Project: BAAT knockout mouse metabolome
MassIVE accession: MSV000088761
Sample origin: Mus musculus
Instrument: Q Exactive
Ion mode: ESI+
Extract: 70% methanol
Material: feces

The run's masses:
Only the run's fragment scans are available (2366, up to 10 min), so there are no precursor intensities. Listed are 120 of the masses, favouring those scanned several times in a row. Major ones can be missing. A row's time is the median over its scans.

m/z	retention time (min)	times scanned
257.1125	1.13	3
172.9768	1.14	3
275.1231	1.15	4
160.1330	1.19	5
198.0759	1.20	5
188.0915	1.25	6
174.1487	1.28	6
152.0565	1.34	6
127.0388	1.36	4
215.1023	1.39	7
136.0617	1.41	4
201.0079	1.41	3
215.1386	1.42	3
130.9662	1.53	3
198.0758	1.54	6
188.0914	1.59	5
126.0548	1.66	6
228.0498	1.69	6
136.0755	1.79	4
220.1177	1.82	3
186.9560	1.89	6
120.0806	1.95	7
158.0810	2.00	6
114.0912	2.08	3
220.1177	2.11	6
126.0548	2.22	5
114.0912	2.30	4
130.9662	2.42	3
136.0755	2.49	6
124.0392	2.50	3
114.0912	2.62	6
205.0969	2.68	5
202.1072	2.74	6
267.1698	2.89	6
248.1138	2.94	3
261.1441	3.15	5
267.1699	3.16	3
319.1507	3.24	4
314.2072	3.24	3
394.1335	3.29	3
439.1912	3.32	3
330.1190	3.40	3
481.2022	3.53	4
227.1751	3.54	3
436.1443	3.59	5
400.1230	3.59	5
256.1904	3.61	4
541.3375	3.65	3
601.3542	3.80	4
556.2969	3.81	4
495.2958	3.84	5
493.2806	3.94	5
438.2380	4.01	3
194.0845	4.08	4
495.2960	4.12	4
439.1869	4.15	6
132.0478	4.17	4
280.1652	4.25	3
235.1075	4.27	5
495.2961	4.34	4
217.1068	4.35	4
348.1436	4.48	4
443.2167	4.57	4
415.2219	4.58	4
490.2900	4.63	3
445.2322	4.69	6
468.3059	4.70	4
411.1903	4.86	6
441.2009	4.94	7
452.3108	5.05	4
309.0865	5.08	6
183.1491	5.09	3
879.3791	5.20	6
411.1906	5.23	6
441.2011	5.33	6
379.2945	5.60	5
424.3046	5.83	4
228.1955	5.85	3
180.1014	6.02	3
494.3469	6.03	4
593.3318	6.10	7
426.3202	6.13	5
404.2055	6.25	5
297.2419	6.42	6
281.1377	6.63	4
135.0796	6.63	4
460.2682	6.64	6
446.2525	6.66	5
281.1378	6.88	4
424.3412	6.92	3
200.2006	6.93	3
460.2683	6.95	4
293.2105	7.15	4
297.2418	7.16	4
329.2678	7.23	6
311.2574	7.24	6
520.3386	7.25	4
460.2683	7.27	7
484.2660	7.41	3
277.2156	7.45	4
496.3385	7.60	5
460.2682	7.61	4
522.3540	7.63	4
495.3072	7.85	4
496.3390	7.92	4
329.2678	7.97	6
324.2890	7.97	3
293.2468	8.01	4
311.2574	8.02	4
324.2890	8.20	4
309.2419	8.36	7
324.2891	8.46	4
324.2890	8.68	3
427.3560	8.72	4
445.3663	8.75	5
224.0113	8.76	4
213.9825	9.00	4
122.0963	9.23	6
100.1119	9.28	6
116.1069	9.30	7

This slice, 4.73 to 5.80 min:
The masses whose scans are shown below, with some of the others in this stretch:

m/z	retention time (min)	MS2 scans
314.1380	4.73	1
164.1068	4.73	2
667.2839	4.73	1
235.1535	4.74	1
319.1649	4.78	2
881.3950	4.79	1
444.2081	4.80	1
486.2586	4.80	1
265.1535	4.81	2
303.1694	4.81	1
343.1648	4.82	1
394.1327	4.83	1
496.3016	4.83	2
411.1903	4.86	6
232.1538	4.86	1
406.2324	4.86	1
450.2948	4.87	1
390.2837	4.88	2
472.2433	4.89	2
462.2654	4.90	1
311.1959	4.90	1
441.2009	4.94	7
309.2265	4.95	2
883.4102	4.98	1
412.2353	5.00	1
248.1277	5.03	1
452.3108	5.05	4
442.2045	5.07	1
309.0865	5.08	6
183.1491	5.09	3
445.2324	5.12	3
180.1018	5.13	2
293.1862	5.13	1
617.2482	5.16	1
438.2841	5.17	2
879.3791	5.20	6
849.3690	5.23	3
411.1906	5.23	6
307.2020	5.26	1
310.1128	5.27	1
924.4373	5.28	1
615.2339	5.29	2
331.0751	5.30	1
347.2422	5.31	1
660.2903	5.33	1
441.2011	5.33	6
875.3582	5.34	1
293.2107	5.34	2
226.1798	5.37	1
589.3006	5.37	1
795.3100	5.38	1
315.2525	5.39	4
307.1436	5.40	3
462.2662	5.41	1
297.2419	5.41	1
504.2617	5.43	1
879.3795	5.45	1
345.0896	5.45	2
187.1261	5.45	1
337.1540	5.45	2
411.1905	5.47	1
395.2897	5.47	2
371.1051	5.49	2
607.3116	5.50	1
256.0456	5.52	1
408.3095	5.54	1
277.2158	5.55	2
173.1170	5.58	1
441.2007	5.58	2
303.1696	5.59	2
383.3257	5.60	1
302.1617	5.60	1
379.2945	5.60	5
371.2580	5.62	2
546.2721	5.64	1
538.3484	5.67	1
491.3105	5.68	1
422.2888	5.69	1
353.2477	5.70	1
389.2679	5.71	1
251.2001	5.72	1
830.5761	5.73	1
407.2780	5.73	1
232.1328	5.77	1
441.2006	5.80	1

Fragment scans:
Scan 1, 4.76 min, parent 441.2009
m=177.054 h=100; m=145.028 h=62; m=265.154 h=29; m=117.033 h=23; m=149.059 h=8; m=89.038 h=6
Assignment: The precursor loses C10H8O3 (a feruloyl unit) to 265.154. Marker ions: 177.054 feruloyl acylium. [M+H]+ of C24H28N2O6. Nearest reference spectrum Diferuloyl putrescine, COc1cc(C=CC(=O)NCCCCNC(=O)C=Cc2ccc(O)c(OC)c2)ccc1O; the fit is partial, so an isomer is as likely.

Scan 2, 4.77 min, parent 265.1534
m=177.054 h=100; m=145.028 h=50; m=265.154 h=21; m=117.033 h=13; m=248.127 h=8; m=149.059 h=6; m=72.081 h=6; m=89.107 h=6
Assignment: Assigned product ions: 248.127 C14H18NO3+, 177.054 C10H9O3+, 145.028 C9H5O2+, 117.033 C8H5O+. Neutral formula C14H20N2O3 ([M+H]+); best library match Feruloylputrescine, SMILES COc1cc(C=CC(=O)NCCCCN)ccc1O. A positional isomer or stereoisomer could give the same spectrum. (Phenylpropanoids and polyketides / Cinnamic acids and derivatives)

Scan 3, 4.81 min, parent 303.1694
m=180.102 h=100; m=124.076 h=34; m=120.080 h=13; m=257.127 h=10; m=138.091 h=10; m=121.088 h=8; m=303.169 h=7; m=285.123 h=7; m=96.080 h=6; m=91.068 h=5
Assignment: Fragments: 257.127 C15H17N2O2+, 180.102 C10H14NO2+, 124.076 C7H10NO+, 120.080 C8H10N+. Ion formula probably C17H23N2O3+. (p = 0.75)

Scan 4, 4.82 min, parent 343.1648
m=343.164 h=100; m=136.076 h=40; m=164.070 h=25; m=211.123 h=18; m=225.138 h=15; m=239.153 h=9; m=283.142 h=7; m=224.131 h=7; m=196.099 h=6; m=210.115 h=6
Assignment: Ion formula probably C19H23N2O4+. Possibly formed in the source. (p = 0.88)

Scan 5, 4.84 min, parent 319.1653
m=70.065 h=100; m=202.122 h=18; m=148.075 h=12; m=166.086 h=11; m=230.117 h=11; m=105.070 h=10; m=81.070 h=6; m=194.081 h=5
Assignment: Fragment formulas: 230.117 C14H16NO2+, 202.122 C13H16NO+, 166.086 C9H12NO2+, 148.075 C9H10NO+, 105.070 C8H9+, 70.065 C4H8N+. Likely formula C17H22N2O4 ([M+H]+, ion C17H23N2O4+). (p = 0.99). Likely class: Carboxylic acids and derivatives.
Structure candidates for C17H22N2O4 [M+H]+, most likely first: CC(NC(=O)CCc1ccccc1)C(=O)N1CCCC1C(=O)O (30%); CC(NC(=O)C1CCCN1C(=O)CCc1ccccc1)C(=O)O (in silico) (16%); none of these (54%)

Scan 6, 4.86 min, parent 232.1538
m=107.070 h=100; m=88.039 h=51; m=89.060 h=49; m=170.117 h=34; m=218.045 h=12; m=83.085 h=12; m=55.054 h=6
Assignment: Fragment formulas: 170.117 C9H16NO2+, 107.070 C4H11O3+, 89.060 C4H9O2+, 88.039 C3H6NO2+. Composition C11H22NO4+; not identified further. (p = 1.00)

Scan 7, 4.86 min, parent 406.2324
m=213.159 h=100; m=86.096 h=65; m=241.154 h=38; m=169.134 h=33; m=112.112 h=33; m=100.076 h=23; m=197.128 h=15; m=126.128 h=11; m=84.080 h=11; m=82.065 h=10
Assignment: Likely formula C21H31N3O5 ([M+H]+, ion C21H32N3O5+). (p = 0.97)

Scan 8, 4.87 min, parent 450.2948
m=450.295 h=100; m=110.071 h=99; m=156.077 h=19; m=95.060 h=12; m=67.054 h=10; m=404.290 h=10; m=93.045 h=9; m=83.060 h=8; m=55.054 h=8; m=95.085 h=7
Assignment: Fragment formulas: 156.077 C6H10N3O2+, 110.071 C5H8N3+. Likely formula C24H39N3O5 ([M+H]+, ion C24H40N3O5+). (p = 0.78) Likely class: Carboxylic acids and derivatives.

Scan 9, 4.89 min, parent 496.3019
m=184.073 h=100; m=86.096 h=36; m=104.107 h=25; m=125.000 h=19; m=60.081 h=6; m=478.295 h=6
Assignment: Peaks explained: 184.073 C5H15NO4P+, 125.000 C2H6O4P+, 104.107 C5H14NO+, 86.096 C5H12N+. [M+H]+ of PC 15:0, C23H46NO8P. (p = 0.95)

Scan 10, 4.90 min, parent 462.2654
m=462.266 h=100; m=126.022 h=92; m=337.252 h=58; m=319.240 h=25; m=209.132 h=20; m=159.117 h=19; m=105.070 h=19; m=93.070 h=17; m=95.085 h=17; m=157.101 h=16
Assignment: Assigned product ions: 337.252 C24H33O+, 319.240 C24H31+, 209.132 C16H17+, 159.117 C12H15+, 126.022 C2H8NO3S+, 105.070 C8H9+. Level 3: related to the [M+H-2H2O]+ ion of Taurocholic acid, CC(CCC(=O)NCCS(=O)(=O)O)C1CCC2C3C(O)CC4CC(O)CCC4(C)C3CC(O)C12C, with -H2O (-18.0106 Da). 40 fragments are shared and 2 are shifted. Ion formula C26H40NO4S+. Treat the relationship as a lead only.

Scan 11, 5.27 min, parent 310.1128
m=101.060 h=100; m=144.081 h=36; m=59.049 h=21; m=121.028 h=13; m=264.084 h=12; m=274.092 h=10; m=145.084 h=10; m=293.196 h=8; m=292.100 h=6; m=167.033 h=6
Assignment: [M+H]+ of C11H19NO9; probably N-acetylneuraminate, CC(=O)NC1C(O)CC(O)(C(=O)O)OC1C(O)C(O)CO or a near isomer. (p = 0.77).
Structure candidates for C11H19NO9 [M+H]+, most likely first: N-acetylneuraminate, CC(=O)NC1C(O)CC(O)(C(=O)O)OC1C(O)C(O)CO (33%); CC(=O)NC(C(O)C(O)CO)C1OC(O)(C(=O)O)CC1O (10%); CC(=O)NC1C(O)CC2(OC1C(O)C(O)CO)OC2(O)O (7%); Aceneuramic acid, CC(=O)NC(C(O)CC(=O)C(=O)O)C(O)C(O)C(O)CO (5%); 9-O-acetylneuraminic acid, CC(=O)OCC(O)C(O)C1OC(O)(C(=O)O)CC(O)C1N (3%); none of these (42%)

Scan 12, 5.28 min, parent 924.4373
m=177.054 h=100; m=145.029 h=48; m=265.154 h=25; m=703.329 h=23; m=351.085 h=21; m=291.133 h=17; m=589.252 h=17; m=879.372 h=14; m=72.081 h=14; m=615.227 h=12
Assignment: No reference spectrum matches. No formula scored well. Low-mass fragments fit 72.081 C4H10N+.

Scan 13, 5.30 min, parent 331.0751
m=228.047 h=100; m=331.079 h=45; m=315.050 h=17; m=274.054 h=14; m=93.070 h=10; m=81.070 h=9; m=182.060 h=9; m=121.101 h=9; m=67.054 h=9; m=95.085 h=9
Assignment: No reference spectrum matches. No formula scored well. Low-mass fragments fit 121.101 C9H13+, 95.085 C7H11+, 93.070 C7H9+, 81.070 C6H9+, 67.054 C5H7+.

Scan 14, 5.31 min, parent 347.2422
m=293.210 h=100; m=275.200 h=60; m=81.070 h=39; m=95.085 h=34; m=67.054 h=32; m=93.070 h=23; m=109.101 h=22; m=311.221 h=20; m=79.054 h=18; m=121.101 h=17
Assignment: Assigned ions: 293.210 C18H29O3+, 275.200 C18H27O2+, 95.085 C7H11+, 93.070 C7H9+, 81.070 C6H9+, 67.054 C5H7+. Likely formula C18H34O6 ([M+H]+, ion C18H35O6+). (p = 0.98) Likely class: Fatty Acyls.

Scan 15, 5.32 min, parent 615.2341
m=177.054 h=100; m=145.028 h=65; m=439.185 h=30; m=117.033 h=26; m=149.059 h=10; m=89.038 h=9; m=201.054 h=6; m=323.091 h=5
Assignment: Fragment formulas: 439.185 C24H27N2O6+, 177.054 C10H9O3+, 145.028 C9H5O2+, 117.033 C8H5O+. Likely formula C34H34N2O9 ([M+H]+, ion C34H35N2O9+). (p = 0.70)

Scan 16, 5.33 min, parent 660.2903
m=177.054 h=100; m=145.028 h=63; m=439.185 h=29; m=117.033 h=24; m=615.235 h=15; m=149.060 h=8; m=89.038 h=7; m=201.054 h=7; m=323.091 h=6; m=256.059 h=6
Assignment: Fragments: 439.185 C24H27N2O6+, 177.054 C10H9O3+, 145.028 C9H5O2+, 117.033 C8H5O+. Ion formula probably C36H42N3O9+. (p = 0.76).
Structure candidates for C36H38N2O9 [M+NH4]+, most likely first: Cannabisin E, COc1cc(C(O)C(Oc2ccc(C=CC(=O)NCCc3ccc(O)cc3)cc2OC)C(=O)NCCc2ccc(O)cc2)ccc1O (22%); none of these (78%)

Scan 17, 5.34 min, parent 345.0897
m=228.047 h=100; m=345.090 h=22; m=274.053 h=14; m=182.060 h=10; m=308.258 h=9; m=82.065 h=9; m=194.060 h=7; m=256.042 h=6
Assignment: Fragment formulas: 274.053 C14H12NO3S+, 228.047 C13H10NOS+, 182.060 C12H8NO+. Likely formula C17H16N2O4S ([M+H]+, ion C17H17N2O4S+). (p = 0.80)

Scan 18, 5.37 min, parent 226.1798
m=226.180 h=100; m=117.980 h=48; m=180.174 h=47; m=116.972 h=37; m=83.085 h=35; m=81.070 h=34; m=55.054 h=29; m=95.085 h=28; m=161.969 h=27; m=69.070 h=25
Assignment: Assigned ions: 180.174 C12H22N+, 83.085 C6H11+, 81.070 C6H9+. Ion formula probably C13H24NO2+. (p = 0.81).
Structure candidates for C13H25NO3 [M+H-H2O]+, most likely first: 13-amino-13-oxotridecanoic acid, NC(=O)CCCCCCCCCCCC(=O)O (in silico) (11%); none of these (89%)

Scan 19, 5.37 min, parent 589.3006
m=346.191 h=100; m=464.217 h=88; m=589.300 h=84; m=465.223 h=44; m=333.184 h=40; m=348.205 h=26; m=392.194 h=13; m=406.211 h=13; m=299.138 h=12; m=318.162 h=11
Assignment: Fragments: 464.217 C26H30N3O5+, 346.191 C22H24N3O+, 333.184 C23H25O2+. Likely formula C33H40N4O6 ([M+H]+, ion C33H41N4O6+). (p = 0.84). Likely class: Tetrapyrroles and derivatives.
Structure candidates for C33H40N4O6 [M+H]+, most likely first: CC=C1C(=CC2=NC(=Cc3[nH]c(CC4NC(=O)C(CC)=C4C)c(C)c3CCC(=O)O)C(CCC(=O)O)=C2C)NC(=O)C1C (in silico) (10%); none of these (90%)

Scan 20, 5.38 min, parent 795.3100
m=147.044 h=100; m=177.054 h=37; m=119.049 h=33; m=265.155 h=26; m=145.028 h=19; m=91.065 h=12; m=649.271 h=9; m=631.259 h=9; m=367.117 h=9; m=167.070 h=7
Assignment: Ion formula probably C44H47N2O12+. (p = 0.70)

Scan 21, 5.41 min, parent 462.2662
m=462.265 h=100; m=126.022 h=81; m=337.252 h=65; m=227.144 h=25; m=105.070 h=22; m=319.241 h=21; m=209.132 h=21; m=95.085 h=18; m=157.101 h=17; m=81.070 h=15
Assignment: Peaks explained: 337.252 C24H33O+, 126.022 C2H8NO3S+. Ion formula probably C26H40NO4S+. (p = 0.64)

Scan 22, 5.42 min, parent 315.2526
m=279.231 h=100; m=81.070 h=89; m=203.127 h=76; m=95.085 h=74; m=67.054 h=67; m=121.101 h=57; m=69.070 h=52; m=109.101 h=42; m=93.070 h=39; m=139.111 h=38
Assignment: Fragments: 279.231 C18H31O2+, 203.127 C10H19O4+, 95.085 C7H11+, 81.070 C6H9+. A weak lead: FA 18:1;O2, C18H34O4, [M+H]+. (p = 0.55)

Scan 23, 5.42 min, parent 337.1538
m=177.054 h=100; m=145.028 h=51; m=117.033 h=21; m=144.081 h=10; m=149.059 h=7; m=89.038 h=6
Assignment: Assigned product ions: 177.054 C10H9O3+, 145.028 C9H5O2+. [M+H]+ of C20H20N2O3, probably COc1cc(C=CC(=O)NCCc2c[nH]c3ccccc23)ccc1O. (p = 0.76).
Structure candidates for C20H20N2O3 [M+H]+, most likely first: COc1cc(C=CC(=O)NCCc2c[nH]c3ccccc23)ccc1O (76%); none of these (24%)

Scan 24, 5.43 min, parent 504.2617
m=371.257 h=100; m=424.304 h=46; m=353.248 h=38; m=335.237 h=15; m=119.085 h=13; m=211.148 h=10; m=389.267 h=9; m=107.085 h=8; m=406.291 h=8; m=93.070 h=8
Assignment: Peaks explained: 424.304 C24H42NO5+, 119.085 C9H11+. Composition C24H42NO8S+; not identified further.

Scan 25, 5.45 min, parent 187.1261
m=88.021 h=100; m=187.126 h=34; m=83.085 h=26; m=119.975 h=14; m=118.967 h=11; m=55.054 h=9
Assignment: Peaks explained: 88.021 C3H6NS+, 83.085 C6H11+. [M+H]+ of C9H18N2S, probably 3-cyclohexyl-1,1-dimethylthiourea, CN(C)C(=S)NC1CCCCC1. (p = 0.74). Likely class: Thioureas.
Structure candidates for C9H18N2S [M+H]+, most likely first: 3-cyclohexyl-1,1-dimethylthiourea, CN(C)C(=S)NC1CCCCC1 (74%); none of these (26%)

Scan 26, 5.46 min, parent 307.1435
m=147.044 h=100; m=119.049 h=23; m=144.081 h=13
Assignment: [M+H]+ of C19H18N2O2; best candidate, uncertain: O=C(C=Cc1ccc(O)cc1)NCCc1c[nH]c2ccccc12. (p = 0.55). Likely class: Indoles and derivatives.
Structure candidates for C19H18N2O2 [M+H]+, most likely first: O=C(C=Cc1ccc(O)cc1)NCCc1c[nH]c2ccccc12 (55%); O=C(C=Cc1ccc(O)cc1)NCCc1cc2ccccc2[nH]1 (3%); none of these (42%)

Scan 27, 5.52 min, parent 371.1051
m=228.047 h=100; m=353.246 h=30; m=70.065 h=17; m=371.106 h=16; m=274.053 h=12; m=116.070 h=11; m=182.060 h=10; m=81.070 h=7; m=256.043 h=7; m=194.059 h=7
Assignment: Fragments: 274.053 C14H12NO3S+, 228.047 C13H10NOS+, 70.065 C4H8N+. Ion formula probably C19H19N2O4S+. (p = 0.75) Likely class: Carboxylic acids and derivatives.

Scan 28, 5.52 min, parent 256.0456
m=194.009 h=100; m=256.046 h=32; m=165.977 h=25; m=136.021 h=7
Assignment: Fragments: 194.009 C9H8NS2+, 165.977 C7H4NS2+. [M+H]+ of C11H13NO2S2, probably 2-[2-(1,3-benzothiazol-2-ylsulfanyl)ethoxy]ethanol, OCCOCCSc1nc2ccccc2s1. (p = 0.79). Likely class: Benzothiazoles.
Structure candidates for C11H13NO2S2 [M+H]+, most likely first: 2-[2-(1,3-benzothiazol-2-ylsulfanyl)ethoxy]ethanol, OCCOCCSc1nc2ccccc2s1 (79%); none of these (21%)

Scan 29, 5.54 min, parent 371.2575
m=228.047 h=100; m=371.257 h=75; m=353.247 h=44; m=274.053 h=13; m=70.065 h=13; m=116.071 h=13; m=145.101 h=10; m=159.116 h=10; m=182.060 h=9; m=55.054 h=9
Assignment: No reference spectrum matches. No formula scored well. Losses from the precursor: H2O to 353.247. Low-mass fragments fit 159.116 C12H15+, 145.101 C11H13+, 116.071 C5H10NO2+, 70.065 C4H8N+, 55.054 C4H7+.

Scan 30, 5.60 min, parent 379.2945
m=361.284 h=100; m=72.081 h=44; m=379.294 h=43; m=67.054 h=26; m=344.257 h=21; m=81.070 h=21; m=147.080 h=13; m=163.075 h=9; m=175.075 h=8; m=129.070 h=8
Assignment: Fragment formulas: 361.284 C22H37N2O2+, 72.081 C4H10N+. Likely formula C22H38N2O3 ([M+H]+, ion C22H39N2O3+). (p = 0.74)

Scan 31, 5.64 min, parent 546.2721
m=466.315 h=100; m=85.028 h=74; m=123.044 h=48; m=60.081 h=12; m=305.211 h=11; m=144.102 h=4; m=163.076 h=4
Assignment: Peaks explained: 466.315 C26H44NO6+, 85.028 C4H5O2+. Likely formula C26H43NO9S ([M+H]+, ion C26H44NO9S+). (p = 0.97).
Structure candidates for C26H43NO9S [M+H]+, most likely first: C[N+](C)(C)CC(CC(=O)[O-])OC(=O)CCCCCCCCCCCCc1cc(O)cc(OS(=O)(=O)O)c1 (in silico) (22%); none of these (78%)

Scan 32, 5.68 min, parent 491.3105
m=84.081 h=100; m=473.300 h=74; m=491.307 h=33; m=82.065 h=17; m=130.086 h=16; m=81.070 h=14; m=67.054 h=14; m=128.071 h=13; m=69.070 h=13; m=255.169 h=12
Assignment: Peaks explained: 473.300 C27H41N2O5+, 84.081 C5H10N+, 82.065 C5H8N+. Composition C27H43N2O6+; not identified further. (p = 0.97)

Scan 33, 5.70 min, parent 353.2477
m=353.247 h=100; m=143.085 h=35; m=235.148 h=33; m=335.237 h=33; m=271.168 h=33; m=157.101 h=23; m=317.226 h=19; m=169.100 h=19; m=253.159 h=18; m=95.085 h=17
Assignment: Peaks explained: 335.237 C24H31O+, 317.226 C24H29+, 271.168 C18H23O2+, 235.148 C18H19+, 157.101 C12H13+, 143.085 C11H11+. Composition C24H33O2+; not identified further. (p = 0.99) Likely class: Steroids and steroid derivatives.

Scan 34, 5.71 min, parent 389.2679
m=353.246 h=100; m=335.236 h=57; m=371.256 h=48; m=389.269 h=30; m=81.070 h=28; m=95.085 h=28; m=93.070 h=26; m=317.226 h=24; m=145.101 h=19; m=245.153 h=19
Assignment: Fragment formulas: 353.246 C24H33O2+, 335.236 C24H31O+. Composition C24H37O4+; not identified further. (p = 1.00) Likely class: Steroids and steroid derivatives.

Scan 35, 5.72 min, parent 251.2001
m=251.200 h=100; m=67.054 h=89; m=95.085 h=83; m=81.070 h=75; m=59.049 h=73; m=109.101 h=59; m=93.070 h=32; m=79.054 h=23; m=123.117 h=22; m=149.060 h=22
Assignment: Assigned product ions: 95.085 C7H11+, 81.070 C6H9+, 67.054 C5H7+. Composition C16H27O2+; not identified further. (p = 1.00) Likely class: Fatty Acyls.

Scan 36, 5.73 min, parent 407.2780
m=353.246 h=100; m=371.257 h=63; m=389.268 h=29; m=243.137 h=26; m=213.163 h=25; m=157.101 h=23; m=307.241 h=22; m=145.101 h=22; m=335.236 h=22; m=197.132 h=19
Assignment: Losses: H2O (water) to 389.268, H4O2 (two waters) to 371.257. C24H38O5, seen as [M+H]+. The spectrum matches 3-alpha-7-beta-12-keto, CC(CCC(=O)O)C1CCC2C3C(O)CC4CC(O)CCC4(C)C3CC(=O)C12C (MSI level 2). A positional isomer or stereoisomer could give the same spectrum.

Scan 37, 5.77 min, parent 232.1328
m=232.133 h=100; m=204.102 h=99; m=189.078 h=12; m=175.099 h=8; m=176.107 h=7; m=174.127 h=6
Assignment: Assigned product ions: 204.102 C12H14NO2+, 176.107 C11H14NO+, 174.127 C12H16N+. Likely formula C14H17NO2 ([M+H]+, ion C14H18NO2+). (p = 0.81).
Structure candidates for C14H17NO2 [M+H]+, most likely first: 6-ethoxy-3-ethyl-2-methyl-1H-quinolin-4-one, CCOc1ccc2[nH]c(C)c(CC)c(=O)c2c1 (8%); 6-ethoxy-2-ethyl-3-methyl-1H-quinolin-4-one, CCOc1ccc2[nH]c(CC)c(C)c(=O)c2c1 (6%); none of these (86%)

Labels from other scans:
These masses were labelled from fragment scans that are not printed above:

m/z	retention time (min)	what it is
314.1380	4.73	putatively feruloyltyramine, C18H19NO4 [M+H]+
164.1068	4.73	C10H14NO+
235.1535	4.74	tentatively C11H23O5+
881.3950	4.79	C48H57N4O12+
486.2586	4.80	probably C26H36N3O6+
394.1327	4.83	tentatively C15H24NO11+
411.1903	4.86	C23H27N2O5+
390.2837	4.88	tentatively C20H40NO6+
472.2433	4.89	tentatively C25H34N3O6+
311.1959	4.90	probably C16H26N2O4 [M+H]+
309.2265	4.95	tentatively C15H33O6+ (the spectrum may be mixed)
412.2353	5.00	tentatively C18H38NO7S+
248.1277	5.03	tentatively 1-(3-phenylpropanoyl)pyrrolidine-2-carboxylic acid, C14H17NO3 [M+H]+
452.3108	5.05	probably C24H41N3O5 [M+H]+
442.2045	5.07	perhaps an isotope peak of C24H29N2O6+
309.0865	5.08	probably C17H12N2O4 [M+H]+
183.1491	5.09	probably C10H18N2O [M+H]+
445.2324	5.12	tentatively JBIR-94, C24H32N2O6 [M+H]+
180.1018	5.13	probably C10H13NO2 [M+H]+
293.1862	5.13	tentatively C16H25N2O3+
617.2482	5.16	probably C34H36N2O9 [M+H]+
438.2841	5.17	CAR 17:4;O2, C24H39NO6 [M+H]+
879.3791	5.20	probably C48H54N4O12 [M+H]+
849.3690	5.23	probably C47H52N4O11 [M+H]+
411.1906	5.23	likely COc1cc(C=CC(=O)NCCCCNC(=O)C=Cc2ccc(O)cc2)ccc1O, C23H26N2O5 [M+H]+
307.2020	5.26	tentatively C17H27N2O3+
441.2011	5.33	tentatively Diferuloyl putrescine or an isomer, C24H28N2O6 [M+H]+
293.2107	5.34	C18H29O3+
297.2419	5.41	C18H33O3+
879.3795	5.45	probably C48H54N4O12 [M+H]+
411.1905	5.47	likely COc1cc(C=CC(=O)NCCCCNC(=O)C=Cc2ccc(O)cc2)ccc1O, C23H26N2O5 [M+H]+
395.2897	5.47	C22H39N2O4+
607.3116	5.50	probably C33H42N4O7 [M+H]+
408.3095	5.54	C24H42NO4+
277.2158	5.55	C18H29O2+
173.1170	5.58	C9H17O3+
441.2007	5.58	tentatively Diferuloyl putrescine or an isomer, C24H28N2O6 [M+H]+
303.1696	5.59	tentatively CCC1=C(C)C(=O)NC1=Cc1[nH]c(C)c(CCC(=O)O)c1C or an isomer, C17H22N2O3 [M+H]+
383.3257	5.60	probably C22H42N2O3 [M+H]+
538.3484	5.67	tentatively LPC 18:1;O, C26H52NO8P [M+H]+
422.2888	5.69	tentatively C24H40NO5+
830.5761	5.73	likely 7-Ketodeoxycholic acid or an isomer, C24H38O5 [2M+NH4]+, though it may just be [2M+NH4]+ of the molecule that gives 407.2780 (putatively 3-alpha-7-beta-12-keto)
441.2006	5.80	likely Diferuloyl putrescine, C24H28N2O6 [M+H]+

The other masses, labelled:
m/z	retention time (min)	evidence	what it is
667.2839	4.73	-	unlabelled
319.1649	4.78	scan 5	probably C17H22N2O4 [M+H]+
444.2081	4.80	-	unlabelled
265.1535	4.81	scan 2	putatively Feruloylputrescine, C14H20N2O3 [M+H]+
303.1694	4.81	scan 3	tentatively C17H23N2O3+
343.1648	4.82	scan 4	tentatively C19H23N2O4+
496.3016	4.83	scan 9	PC 15:0, C23H46NO8P [M+H]+
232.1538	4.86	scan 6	C11H22NO4+
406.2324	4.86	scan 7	probably C21H31N3O5 [M+H]+
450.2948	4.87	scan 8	probably C24H39N3O5 [M+H]+
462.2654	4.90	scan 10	C26H40NO4S+
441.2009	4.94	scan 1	tentatively Diferuloyl putrescine or an isomer, C24H28N2O6 [M+H]+
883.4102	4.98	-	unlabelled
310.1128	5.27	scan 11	likely N-acetylneuraminate or an isomer, C11H19NO9 [M+H]+
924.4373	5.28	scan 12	unlabelled
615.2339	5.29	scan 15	probably C34H34N2O9 [M+H]+
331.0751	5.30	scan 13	unlabelled
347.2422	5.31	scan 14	probably C18H34O6 [M+H]+
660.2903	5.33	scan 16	tentatively C36H42N3O9+
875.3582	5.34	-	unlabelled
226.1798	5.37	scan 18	tentatively C13H24NO2+
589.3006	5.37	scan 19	probably C33H40N4O6 [M+H]+
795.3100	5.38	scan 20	tentatively C44H47N2O12+
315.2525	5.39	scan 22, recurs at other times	tentatively FA 18:1;O2, C18H34O4 [M+H]+ (perhaps background, or a peak's tail)
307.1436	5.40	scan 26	tentatively O=C(C=Cc1ccc(O)cc1)NCCc1c[nH]c2ccccc12, C19H18N2O2 [M+H]+
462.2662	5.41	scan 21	tentatively C26H40NO4S+
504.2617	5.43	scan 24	probably C24H42NO8S+
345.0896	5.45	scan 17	probably C17H16N2O4S [M+H]+
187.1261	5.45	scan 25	likely 3-cyclohexyl-1,1-dimethylthiourea, C9H18N2S [M+H]+
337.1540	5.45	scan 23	likely COc1cc(C=CC(=O)NCCc2c[nH]c3ccccc23)ccc1O, C20H20N2O3 [M+H]+
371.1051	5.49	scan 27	tentatively C19H19N2O4S+
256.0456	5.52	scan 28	likely 2-[2-(1,3-benzothiazol-2-ylsulfanyl)ethoxy]ethanol, C11H13NO2S2 [M+H]+, usually a lab contaminant
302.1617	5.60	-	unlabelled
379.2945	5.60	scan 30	probably C22H38N2O3 [M+H]+
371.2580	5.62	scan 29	unlabelled
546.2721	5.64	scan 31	probably C26H43NO9S [M+H]+
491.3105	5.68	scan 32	C27H43N2O6+
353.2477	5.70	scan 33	C24H33O2+
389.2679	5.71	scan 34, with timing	probably [M+H-H2O]+ of the molecule that gives 407.2780 (putatively 3-alpha-7-beta-12-keto)
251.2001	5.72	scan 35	C16H27O2+
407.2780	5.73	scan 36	putatively 3-alpha-7-beta-12-keto, C24H38O5 [M+H]+
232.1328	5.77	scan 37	probably C14H17NO2 [M+H]+

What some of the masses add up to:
- At 5.73 min, 2 masses probably come from one molecule, putatively 3-alpha-7-beta-12-keto (C24H38O5): 407.2780 [M+H]+ and 389.2679 [M+H-H2O]+.